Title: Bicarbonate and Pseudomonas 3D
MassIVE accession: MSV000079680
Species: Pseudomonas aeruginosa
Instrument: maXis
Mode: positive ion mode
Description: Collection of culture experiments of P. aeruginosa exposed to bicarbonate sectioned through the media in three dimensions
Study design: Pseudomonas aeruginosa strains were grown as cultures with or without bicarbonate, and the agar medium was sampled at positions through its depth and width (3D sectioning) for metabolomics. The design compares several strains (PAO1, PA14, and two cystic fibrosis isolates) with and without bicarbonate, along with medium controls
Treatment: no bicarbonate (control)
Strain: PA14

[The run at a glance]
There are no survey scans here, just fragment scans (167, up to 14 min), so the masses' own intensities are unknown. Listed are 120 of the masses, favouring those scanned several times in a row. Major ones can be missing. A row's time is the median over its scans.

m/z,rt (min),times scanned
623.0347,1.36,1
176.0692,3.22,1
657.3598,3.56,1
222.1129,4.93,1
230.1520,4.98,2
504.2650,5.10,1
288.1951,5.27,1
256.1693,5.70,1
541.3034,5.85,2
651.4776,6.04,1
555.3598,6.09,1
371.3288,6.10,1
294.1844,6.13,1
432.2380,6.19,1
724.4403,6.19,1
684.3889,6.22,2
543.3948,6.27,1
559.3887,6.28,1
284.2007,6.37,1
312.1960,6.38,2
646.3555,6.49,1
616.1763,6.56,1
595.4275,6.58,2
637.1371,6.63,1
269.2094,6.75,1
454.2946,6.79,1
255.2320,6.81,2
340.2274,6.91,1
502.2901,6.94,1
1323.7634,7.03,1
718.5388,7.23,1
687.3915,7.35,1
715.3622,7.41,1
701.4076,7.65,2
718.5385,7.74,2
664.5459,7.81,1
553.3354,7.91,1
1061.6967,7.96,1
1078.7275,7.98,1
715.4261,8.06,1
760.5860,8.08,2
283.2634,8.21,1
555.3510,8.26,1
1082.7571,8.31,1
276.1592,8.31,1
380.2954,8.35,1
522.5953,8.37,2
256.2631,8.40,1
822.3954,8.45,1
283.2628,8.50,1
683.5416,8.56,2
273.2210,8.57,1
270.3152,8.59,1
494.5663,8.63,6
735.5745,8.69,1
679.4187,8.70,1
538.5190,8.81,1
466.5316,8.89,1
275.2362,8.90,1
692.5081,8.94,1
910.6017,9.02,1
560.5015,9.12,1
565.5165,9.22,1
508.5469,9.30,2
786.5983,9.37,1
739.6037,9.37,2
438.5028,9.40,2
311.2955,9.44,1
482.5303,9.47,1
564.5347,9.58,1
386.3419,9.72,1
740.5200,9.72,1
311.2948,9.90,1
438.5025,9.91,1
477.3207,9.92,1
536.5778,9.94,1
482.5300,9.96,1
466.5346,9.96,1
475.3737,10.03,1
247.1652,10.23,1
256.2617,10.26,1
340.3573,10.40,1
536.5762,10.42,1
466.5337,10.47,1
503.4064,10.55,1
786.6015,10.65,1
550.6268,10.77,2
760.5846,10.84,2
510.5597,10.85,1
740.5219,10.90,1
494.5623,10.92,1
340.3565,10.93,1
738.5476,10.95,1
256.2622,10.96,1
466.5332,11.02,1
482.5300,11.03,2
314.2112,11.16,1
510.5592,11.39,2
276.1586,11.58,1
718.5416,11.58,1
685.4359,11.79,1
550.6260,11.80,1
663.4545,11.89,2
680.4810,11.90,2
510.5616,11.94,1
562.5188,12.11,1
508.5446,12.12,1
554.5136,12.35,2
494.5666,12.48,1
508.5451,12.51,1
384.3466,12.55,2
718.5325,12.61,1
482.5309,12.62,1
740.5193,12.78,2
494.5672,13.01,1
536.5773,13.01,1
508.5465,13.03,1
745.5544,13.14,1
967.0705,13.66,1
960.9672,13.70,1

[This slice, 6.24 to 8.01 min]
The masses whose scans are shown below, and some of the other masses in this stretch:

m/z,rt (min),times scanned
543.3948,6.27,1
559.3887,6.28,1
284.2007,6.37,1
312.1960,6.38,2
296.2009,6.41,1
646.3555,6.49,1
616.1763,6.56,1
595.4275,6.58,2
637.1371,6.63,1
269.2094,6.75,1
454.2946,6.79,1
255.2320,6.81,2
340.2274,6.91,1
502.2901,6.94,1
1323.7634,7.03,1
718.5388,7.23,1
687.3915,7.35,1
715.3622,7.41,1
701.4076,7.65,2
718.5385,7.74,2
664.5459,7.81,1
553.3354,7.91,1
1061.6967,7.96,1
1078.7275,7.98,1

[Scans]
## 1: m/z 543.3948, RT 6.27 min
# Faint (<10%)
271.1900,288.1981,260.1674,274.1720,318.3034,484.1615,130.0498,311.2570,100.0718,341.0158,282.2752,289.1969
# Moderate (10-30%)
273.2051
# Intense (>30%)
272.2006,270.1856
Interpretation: Ion formula probably C36H51N2O2+.
Peak assignments: 270.1856 C18H24NO+ | 272.2006 C18H26NO+

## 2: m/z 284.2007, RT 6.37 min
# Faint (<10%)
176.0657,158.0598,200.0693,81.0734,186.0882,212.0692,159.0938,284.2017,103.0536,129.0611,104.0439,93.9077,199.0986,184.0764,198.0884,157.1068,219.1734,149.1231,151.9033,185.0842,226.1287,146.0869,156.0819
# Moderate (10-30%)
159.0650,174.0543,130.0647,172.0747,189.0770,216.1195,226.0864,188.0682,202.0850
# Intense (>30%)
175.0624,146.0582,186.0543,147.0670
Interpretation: Likely formula C19H25NO ([M+H]+, ion C19H26NO+). Much of the strong signal is not assigned to this ion.

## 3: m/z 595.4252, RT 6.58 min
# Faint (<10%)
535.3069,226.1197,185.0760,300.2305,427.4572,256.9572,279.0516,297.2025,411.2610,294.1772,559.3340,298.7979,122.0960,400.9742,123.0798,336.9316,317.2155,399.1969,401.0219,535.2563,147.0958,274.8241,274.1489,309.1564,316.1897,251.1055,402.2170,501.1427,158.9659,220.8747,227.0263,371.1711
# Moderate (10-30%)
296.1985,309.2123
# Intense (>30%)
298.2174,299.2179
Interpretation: Ion formula probably C40H55N2O2+. This scan alone may not settle the call.
Peak assignments: 122.0960 C8H12N+ | 123.0798 C8H11O+ | 251.1055 C17H15O2+ | 296.1985 C20H26NO+ | 298.2174 C20H28NO+ | 300.2305 C20H30NO+

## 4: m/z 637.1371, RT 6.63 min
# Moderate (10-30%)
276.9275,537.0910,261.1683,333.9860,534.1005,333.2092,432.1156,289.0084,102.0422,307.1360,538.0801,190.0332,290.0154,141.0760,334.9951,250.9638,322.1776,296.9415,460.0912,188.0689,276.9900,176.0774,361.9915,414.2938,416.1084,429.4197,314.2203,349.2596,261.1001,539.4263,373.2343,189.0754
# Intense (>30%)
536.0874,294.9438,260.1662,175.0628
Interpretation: By mass alone: 141.0760 C5H9N4O+. Candidate ion formulas, none certain: C20H31N4NaO16P+, score 0.09.

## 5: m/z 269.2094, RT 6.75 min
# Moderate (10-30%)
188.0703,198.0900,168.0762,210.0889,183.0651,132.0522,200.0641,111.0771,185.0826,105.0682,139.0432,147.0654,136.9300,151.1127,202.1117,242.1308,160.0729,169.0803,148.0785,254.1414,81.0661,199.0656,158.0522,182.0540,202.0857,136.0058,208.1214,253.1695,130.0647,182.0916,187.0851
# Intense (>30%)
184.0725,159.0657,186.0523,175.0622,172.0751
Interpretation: Not annotated.

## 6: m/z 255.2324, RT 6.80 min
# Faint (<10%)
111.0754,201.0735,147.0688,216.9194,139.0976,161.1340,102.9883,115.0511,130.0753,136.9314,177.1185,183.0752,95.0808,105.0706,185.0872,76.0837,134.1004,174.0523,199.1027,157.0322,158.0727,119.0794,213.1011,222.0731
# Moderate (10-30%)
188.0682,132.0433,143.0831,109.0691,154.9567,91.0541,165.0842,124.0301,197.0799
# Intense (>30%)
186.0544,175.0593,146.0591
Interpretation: Ion formula probably C16H31O2+. Much of the strong signal is not assigned to this ion.

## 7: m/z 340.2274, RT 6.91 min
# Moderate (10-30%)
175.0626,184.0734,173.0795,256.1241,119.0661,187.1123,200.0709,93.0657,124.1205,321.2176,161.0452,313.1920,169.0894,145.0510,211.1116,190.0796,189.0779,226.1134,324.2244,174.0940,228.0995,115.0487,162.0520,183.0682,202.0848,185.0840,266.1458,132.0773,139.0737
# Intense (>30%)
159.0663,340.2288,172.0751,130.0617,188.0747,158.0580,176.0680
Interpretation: Ion formula C22H30NO2+; adduct and structure open. Much of the strong signal is not assigned to this ion.

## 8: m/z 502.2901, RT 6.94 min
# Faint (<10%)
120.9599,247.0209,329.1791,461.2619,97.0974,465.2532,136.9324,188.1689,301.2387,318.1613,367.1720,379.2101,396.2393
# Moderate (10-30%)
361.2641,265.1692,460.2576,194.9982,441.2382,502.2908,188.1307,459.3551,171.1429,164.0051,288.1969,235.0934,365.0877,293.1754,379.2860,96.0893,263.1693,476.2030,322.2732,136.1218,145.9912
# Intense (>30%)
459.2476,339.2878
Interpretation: Likely formula C23H46NO7P ([M+Na]+, ion C23H46NNaO7P+). Class: Glycerophospholipids.
Peak assignments: 301.2387 C17H33O4+ | 441.2382 C21H39NaO6P+ (C2H7NO lost) | 459.2476 C21H41NaO7P+ (C2H5N lost) | 502.2908 precursor

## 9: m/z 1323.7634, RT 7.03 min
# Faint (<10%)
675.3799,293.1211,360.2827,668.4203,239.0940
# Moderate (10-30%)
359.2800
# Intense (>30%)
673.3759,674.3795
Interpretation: Ion formula probably C64H116NaO26+. This ion alone may not settle the call. Much of the strong signal is not assigned to this ion.

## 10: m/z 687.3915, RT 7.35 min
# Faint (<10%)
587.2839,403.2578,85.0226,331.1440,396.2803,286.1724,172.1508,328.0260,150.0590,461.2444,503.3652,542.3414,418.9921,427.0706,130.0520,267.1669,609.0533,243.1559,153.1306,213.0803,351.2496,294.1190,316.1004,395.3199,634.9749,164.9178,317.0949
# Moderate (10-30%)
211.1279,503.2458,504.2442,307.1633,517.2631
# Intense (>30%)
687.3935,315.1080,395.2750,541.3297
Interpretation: Ion formula probably C33H60NaO13+.
Peak assignments: 243.1559 C11H24NaO4+ | 315.1080 C14H19O8+ | 351.2496 C19H36NaO4+ | 395.2750 C21H40NaO5+ | 541.3297 C27H50NaO9+ (C6H10O4 lost) | 687.3935 precursor

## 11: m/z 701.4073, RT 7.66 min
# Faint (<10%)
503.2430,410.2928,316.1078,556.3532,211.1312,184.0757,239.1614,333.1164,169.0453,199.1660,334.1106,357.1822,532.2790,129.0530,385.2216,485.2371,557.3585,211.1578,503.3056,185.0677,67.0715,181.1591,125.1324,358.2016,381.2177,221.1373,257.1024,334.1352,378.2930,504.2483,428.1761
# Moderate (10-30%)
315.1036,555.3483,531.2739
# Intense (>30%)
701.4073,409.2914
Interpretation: Tentatively CCCCCCCCCC(CC(=O)O)OC(=O)CC(CCCCCCC)OC1OC(C)C(O)C(O)C1OC1OC(C)C(O)C(O)C1O or a related isomer (C34H62O13, [M+Na]+).
Peak assignments: 125.1324 C9H17+ | 129.0530 C4H10NaO3+ | 181.1591 C12H21O+ | 221.1373 C10H21O5+ | 239.1614 C12H24NaO3+ | 257.1024 C12H17O6+ | 315.1036 C12H20NaO8+ | 485.2371 C22H38NaO10+ | 503.2430 C22H40NaO11+ (C12H22O2 lost) | 503.3056 C22H47O12+ (C12H15NaO lost) | 531.2739 C24H44NaO11+ (C10H18O2 lost) | 555.3483 C28H52NaO9+ (C6H10O4 lost) | 701.4073 precursor
Structure candidates for C34H62O13 [M+Na]+, most likely first: CCCCCCCCCC(CC(=O)O)OC(=O)CC(CCCCCCC)OC1OC(C)C(O)C(O)C1OC1OC(C)C(O)C(O)C1O (38%) | something else (62%)

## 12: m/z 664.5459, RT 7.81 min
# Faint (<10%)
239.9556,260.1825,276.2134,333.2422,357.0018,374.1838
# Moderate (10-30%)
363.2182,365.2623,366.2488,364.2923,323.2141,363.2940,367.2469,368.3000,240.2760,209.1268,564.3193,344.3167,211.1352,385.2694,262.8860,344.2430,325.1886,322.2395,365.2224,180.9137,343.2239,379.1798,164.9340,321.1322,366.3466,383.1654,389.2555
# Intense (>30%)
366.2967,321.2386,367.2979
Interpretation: Ion formula probably C40H74NO6+. This scan alone may not settle the call.

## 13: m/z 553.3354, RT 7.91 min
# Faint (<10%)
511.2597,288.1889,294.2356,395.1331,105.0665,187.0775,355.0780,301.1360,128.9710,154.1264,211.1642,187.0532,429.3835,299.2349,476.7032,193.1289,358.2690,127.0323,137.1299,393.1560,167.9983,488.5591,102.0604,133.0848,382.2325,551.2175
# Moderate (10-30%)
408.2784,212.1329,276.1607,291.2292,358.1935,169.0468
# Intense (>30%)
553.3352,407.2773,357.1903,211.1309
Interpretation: Likely formula C28H50O9 ([M+Na]+, ion C28H50NaO9+). This scan alone may not settle the call.
Peak assignments: 133.0848 C6H13O3+ | 169.0468 C6H10NaO4+ | 288.1889 C22H24+• | 294.2356 C22H30+• | 407.2773 C22H40NaO5+ (C6H10O4 lost) | 553.3352 precursor
Structure candidates for C28H50O9 [M+Na]+, most likely first: CCCCCCC=CCC(CC(=O)OC(CCCCCCC)CC(=O)O)OC1OC(C)C(O)C(O)C1O (11%) | CCCCCCCC=CC(CC(=O)O)OC(=O)CC(CCCCCCC)OC1OC(C)C(O)C(O)C1O (in silico) (10%) | something else (79%)

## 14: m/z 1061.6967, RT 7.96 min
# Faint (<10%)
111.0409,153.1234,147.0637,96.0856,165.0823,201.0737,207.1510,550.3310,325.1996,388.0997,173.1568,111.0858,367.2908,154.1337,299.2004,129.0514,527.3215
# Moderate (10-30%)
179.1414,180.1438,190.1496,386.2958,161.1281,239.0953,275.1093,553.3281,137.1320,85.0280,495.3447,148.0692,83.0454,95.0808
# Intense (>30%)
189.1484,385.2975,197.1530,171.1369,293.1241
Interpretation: Ion formula probably C56H101O18+. This ion alone may not settle the call.
Peak assignments: 85.0280 C4H5O2+ | 137.1320 C10H17+ | 147.0637 C6H11O4+ | 171.1369 C10H19O2+ | 179.1414 C12H19O+ | 189.1484 C10H21O3+ | 197.1530 C12H21O2+ | 293.1241 C12H21O8+ | 299.2004 C20H27O2+ | 325.1996 C18H29O5+ | 386.2958 C29H38+• | 495.3447 C32H47O4+

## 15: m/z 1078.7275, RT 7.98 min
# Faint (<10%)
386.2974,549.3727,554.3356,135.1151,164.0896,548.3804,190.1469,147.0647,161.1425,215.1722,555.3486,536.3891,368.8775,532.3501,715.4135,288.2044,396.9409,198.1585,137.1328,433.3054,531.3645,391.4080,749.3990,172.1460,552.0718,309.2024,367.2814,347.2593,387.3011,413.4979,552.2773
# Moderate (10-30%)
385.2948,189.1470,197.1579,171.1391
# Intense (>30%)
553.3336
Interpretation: Appears at about the same time as scan 13, and the two masses fit one molecule, C28H50O9, as [M+Na]+ there and [2M+NH4]+ here. So this ion is probably C56H104NO18+.

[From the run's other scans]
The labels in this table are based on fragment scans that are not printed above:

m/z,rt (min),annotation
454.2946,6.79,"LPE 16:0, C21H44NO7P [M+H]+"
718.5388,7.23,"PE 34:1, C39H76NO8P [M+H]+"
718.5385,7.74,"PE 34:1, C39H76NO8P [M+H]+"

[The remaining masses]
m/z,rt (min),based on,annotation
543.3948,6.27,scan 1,tentatively C36H51N2O2+
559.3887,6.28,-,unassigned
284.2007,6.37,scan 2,probably C19H25NO [M+H]+ (the spectrum may be mixed)
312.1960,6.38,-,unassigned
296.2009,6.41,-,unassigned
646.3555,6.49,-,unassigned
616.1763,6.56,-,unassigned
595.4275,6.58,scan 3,tentatively C40H55N2O2+
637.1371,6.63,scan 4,unassigned
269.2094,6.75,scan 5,unassigned
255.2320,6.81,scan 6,tentatively C16H31O2+ (the spectrum may be mixed)
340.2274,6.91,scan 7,probably C22H30NO2+ (the spectrum may be mixed)
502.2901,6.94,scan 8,probably C23H46NO7P [M+Na]+
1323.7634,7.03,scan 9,tentatively C64H116NaO26+ (the spectrum may be mixed)
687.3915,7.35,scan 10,tentatively C33H60NaO13+
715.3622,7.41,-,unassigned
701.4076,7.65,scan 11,"tentatively CCCCCCCCCC(CC(=O)O)OC(=O)CC(CCCCCCC)OC1OC(C)C(O)C(O)C1OC1OC(C)C(O)C(O)C1O or an isomer, C34H62O13 [M+Na]+"
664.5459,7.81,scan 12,tentatively C40H74NO6+
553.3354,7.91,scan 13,probably C28H50O9 [M+Na]+
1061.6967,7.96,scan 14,tentatively C56H101O18+
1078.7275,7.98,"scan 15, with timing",probably [2M+NH4]+ of the molecule that gives 553.3354 (C28H50O9)

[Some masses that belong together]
- At 7.91 min, 2 masses probably come from one molecule, C28H50O9: 553.3354 [M+Na]+ and 1078.7275 [2M+NH4]+.